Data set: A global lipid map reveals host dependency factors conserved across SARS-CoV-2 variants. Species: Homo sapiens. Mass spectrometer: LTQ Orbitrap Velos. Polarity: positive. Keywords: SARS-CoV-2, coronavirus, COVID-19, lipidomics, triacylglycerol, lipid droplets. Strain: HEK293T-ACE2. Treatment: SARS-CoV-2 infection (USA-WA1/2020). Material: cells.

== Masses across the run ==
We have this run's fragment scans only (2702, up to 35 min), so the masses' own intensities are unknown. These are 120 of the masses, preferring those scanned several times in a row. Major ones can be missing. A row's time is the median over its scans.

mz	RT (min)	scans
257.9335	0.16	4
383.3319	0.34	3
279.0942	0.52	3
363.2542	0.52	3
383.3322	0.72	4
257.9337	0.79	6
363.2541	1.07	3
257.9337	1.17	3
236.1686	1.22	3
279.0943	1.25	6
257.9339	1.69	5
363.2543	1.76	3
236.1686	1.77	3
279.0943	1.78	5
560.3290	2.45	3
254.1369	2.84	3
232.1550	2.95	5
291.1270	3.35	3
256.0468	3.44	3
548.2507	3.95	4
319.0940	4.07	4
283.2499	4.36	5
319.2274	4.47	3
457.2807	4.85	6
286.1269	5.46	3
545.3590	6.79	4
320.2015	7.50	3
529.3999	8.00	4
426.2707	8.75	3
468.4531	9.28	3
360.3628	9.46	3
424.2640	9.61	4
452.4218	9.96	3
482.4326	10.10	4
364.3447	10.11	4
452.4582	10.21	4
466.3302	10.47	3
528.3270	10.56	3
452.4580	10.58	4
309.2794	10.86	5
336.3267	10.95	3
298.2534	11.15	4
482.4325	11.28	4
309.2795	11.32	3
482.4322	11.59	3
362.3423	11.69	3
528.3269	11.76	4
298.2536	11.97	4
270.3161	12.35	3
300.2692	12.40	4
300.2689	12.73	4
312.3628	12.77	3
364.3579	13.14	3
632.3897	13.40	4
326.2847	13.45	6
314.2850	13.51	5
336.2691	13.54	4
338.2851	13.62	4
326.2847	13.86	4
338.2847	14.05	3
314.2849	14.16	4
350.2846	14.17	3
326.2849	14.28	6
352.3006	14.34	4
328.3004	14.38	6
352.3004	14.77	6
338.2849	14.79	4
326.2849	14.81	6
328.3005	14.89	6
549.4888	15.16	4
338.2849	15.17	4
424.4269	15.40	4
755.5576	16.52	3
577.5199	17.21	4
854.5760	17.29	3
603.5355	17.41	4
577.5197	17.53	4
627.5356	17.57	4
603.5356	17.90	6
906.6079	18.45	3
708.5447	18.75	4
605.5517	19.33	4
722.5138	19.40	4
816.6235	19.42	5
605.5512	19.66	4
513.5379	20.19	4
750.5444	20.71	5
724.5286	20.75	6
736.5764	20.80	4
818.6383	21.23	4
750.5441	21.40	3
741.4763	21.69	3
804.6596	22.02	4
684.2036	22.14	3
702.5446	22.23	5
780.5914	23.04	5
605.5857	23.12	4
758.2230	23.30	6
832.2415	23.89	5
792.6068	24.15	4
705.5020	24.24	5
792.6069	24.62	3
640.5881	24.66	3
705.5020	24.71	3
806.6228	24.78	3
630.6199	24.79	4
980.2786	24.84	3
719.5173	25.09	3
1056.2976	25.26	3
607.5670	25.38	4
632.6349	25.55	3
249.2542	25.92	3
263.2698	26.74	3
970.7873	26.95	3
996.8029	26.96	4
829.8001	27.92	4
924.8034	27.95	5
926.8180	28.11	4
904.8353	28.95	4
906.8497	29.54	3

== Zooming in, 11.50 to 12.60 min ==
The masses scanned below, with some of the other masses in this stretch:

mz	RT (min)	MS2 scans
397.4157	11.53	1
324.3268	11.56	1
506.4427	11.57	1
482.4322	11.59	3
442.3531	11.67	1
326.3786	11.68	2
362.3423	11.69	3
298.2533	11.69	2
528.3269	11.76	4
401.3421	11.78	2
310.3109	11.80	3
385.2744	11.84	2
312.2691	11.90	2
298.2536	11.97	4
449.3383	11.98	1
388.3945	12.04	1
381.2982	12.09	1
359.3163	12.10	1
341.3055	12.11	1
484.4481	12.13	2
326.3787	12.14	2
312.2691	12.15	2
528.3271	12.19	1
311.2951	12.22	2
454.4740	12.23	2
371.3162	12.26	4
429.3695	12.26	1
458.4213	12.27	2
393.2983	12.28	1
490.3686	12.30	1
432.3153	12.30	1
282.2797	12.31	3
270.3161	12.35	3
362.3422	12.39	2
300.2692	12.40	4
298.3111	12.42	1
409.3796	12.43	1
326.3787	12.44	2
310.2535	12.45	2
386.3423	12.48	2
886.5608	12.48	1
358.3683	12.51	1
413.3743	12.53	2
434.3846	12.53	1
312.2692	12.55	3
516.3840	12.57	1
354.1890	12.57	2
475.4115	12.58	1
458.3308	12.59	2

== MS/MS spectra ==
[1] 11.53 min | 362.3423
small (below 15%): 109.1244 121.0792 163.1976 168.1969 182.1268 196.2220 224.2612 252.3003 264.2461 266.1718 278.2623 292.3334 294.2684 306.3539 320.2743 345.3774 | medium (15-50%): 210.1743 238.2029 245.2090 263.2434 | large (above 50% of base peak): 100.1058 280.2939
Tentative composition C24H44NO+. Some main peaks are unassigned, so the spectrum may be mixed.

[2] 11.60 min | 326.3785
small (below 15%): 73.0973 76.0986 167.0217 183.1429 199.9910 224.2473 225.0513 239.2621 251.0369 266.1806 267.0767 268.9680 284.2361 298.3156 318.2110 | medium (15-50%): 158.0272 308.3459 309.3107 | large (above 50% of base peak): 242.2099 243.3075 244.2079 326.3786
Tentative composition C22H48N+. Some main peaks are unassigned, so the spectrum may be mixed.

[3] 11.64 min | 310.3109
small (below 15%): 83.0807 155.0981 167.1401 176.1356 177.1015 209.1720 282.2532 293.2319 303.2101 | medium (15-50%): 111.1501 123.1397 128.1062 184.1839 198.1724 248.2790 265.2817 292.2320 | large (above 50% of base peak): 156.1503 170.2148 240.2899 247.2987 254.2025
Tentative composition C20H40NO+. Some main peaks are unassigned, so the spectrum may be mixed.

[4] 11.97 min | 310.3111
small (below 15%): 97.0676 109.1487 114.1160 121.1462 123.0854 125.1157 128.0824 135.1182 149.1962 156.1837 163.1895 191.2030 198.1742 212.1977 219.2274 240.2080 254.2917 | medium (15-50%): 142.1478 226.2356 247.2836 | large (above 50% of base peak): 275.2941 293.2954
Tentative composition C20H40NO+. A better scan would help confirm this. Some main peaks are unassigned, so the spectrum may be mixed.

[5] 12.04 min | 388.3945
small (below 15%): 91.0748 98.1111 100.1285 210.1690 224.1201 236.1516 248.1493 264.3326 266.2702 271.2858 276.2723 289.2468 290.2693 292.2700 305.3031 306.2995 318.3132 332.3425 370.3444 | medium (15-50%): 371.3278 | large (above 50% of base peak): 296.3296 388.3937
Tentative composition C27H50N+.

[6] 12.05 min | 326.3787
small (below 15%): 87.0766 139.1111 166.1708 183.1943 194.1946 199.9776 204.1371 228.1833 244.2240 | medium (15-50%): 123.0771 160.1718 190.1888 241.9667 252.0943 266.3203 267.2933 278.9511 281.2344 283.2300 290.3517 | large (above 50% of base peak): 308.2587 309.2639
Tentative composition C22H48N+.

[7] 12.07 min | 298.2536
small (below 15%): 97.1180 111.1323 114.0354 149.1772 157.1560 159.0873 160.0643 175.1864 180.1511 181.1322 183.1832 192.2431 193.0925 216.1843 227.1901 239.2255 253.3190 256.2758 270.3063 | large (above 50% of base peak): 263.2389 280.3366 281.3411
Tentative composition C21H32N+. A better scan would help confirm this. Some main peaks are unassigned, so the spectrum may be mixed.

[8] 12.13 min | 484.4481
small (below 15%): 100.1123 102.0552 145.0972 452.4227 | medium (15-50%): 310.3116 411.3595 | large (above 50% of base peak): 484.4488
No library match. Candidate ion formulas, none certain: C28H58N3O3+ 0.69. Top candidate: [M+H]+ of C28H57N3O3. Losses from the precursor: CH4O to 452.4227. By mass alone: 102.0552 C4H8NO2+, 100.1123 C6H14N+.

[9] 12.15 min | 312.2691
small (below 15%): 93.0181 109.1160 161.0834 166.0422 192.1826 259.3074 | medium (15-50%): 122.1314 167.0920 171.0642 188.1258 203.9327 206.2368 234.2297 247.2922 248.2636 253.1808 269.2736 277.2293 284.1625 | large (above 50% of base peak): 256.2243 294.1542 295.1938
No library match. No formula scored well.

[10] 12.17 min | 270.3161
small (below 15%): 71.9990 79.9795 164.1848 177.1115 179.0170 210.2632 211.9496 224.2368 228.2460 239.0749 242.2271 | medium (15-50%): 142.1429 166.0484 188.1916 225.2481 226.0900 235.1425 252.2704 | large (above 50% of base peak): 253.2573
Tentative composition C18H40N+. Some main peaks are unassigned, so the spectrum may be mixed.

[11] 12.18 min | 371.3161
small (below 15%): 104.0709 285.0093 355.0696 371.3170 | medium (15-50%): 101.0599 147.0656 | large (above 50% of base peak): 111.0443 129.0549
[M+H]+ of C22H42O4, probably Di(2-ethylhexyl) adipate, CCCCC(CC)COC(=O)CCCCC(=O)OCC(CC)CCCC.
Candidates for C22H42O4 [M+H]+, with the chance of each:
Di(2-ethylhexyl) adipate, CCCCC(CC)COC(=O)CCCCC(=O)OCC(CC)CCCC (76%)
Dioctyl adipate, CCCCCCCCOC(=O)CCCCC(=O)OCCCCCCCC (7%)
something else (17%)

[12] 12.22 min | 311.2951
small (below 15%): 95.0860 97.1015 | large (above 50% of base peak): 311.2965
Likely formula C20H38O2 ([M+H]+, ion C20H39O2+). A better scan would help confirm this.

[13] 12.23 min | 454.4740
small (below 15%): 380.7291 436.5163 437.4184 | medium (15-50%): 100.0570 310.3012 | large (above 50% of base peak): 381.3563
The ion is C28H60N3O+. A better scan would help confirm this. Some main peaks are unassigned, so the spectrum may be mixed.

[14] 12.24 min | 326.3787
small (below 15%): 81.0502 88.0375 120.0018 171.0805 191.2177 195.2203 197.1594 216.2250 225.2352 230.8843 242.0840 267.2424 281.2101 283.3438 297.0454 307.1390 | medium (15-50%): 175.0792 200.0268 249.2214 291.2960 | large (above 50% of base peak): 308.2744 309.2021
Tentative composition C22H48N+. Some main peaks are unassigned, so the spectrum may be mixed.

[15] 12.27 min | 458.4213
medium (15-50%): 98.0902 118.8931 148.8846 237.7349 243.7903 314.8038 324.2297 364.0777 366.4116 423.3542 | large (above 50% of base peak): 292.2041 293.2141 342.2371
Tentative composition C27H56NO4+. A better scan would help confirm this.

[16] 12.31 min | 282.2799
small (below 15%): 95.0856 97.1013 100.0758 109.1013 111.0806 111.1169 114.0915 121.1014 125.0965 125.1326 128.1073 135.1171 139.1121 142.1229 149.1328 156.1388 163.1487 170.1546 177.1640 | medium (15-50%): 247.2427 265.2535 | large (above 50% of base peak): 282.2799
A weak lead: FA 18:1 amide, C18H35NO, [M+H]+.

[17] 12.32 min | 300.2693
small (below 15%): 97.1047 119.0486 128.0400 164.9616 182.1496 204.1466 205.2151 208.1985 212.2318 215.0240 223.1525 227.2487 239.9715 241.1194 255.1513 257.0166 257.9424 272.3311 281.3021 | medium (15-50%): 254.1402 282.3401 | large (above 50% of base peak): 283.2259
Tentative composition C21H34N+. A better scan would help confirm this. Some main peaks are unassigned, so the spectrum may be mixed.

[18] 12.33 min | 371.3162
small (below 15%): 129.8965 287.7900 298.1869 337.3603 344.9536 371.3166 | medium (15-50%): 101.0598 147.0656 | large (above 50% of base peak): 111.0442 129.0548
[M+H]+ of C22H42O4, probably Di(2-ethylhexyl) adipate, CCCCC(CC)COC(=O)CCCCC(=O)OCC(CC)CCCC.
Candidates for C22H42O4 [M+H]+, with the chance of each:
Di(2-ethylhexyl) adipate, CCCCC(CC)COC(=O)CCCCC(=O)OCC(CC)CCCC (76%)
Dioctyl adipate, CCCCCCCCOC(=O)CCCCC(=O)OCCCCCCCC (7%)
something else (17%)

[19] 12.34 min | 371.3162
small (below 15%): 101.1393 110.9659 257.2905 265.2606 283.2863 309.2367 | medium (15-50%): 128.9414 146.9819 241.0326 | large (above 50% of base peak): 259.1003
The ion is C22H43O4+. A better scan would help confirm this. Some main peaks are unassigned, so the spectrum may be mixed.

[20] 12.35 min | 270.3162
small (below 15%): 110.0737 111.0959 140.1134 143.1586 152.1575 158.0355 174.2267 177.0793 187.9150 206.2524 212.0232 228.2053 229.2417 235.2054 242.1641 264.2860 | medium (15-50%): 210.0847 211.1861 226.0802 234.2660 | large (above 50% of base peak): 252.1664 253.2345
Tentative composition C18H40N+. Some main peaks are unassigned, so the spectrum may be mixed.

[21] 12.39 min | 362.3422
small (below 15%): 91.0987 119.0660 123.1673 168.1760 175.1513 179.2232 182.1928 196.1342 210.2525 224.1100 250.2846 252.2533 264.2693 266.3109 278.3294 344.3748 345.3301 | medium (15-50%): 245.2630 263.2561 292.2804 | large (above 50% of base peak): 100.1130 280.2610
Likely formula C24H43NO ([M+H]+, ion C24H44NO+).

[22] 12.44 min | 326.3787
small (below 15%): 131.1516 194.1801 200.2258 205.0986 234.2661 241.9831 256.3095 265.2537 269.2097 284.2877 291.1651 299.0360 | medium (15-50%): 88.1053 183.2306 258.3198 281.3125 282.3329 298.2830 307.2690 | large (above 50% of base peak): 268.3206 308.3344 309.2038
Tentative composition C22H48N+. Some main peaks are unassigned, so the spectrum may be mixed.

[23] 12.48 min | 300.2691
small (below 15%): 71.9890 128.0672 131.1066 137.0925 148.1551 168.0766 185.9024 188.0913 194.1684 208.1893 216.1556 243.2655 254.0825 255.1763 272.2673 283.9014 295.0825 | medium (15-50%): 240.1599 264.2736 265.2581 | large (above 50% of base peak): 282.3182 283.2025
Tentative composition C21H34N+. A better scan would help confirm this. Some main peaks are unassigned, so the spectrum may be mixed.

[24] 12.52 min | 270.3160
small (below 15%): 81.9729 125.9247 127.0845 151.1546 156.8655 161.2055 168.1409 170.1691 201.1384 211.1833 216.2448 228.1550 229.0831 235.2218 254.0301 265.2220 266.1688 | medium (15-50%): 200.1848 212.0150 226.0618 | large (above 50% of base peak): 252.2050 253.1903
Tentative composition C18H40N+. Some main peaks are unassigned, so the spectrum may be mixed.

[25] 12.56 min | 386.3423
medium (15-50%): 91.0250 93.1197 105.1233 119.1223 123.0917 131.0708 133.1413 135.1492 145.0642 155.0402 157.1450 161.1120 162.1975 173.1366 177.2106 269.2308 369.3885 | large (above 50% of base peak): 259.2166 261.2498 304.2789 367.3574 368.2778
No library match. No formula scored well. By mass alone: 157.1450 C7H17N4+, 131.0708 C6H11O3+, 123.0917 C7H11N2+.

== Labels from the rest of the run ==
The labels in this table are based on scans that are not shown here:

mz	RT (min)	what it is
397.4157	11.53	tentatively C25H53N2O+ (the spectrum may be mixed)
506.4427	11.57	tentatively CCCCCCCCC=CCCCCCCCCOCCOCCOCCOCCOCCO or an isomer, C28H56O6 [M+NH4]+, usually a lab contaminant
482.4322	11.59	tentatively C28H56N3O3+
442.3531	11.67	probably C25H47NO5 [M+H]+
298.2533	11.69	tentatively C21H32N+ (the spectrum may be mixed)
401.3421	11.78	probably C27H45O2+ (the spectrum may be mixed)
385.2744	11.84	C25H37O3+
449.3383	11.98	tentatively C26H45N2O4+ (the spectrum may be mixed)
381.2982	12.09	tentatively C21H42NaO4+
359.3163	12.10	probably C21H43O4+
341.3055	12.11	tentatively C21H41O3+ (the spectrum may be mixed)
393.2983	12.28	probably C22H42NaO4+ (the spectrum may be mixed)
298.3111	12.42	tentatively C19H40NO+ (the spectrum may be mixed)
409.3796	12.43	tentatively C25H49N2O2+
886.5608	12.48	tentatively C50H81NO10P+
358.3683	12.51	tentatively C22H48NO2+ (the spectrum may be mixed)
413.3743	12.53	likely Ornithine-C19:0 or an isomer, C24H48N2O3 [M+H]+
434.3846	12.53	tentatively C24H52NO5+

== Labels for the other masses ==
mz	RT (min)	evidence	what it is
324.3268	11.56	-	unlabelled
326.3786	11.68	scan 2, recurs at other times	tentatively C22H48N+ (the spectrum may be mixed) (perhaps background, or a peak's tail)
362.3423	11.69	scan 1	tentatively C24H44NO+ (the spectrum may be mixed)
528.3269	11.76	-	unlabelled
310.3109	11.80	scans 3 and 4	tentatively C20H40NO+ (the spectrum may be mixed)
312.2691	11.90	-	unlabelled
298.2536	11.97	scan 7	tentatively C21H32N+ (the spectrum may be mixed)
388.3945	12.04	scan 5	tentatively C27H50N+
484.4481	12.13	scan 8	unlabelled
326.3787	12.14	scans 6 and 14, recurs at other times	tentatively C22H48N+ (perhaps background, or a peak's tail)
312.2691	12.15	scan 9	unlabelled
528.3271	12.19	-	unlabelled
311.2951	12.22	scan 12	probably C20H38O2 [M+H]+
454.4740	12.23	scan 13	probably C28H60N3O+ (the spectrum may be mixed)
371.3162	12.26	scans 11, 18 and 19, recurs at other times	likely Di(2-ethylhexyl) adipate, C22H42O4 [M+H]+, usually a lab contaminant (perhaps background, or a peak's tail)
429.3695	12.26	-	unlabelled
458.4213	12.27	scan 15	tentatively C27H56NO4+
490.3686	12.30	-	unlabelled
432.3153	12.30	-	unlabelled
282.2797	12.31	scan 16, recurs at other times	tentatively FA 18:1 amide, C18H35NO [M+H]+, usually a lab contaminant (perhaps background, or a peak's tail)
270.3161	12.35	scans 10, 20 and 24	tentatively C18H40N+ (the spectrum may be mixed)
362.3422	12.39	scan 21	probably C24H43NO [M+H]+
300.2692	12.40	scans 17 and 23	tentatively C21H34N+ (the spectrum may be mixed)
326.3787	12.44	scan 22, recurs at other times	tentatively C22H48N+ (the spectrum may be mixed) (perhaps background, or a peak's tail)
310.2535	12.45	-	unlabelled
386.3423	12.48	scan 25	unlabelled
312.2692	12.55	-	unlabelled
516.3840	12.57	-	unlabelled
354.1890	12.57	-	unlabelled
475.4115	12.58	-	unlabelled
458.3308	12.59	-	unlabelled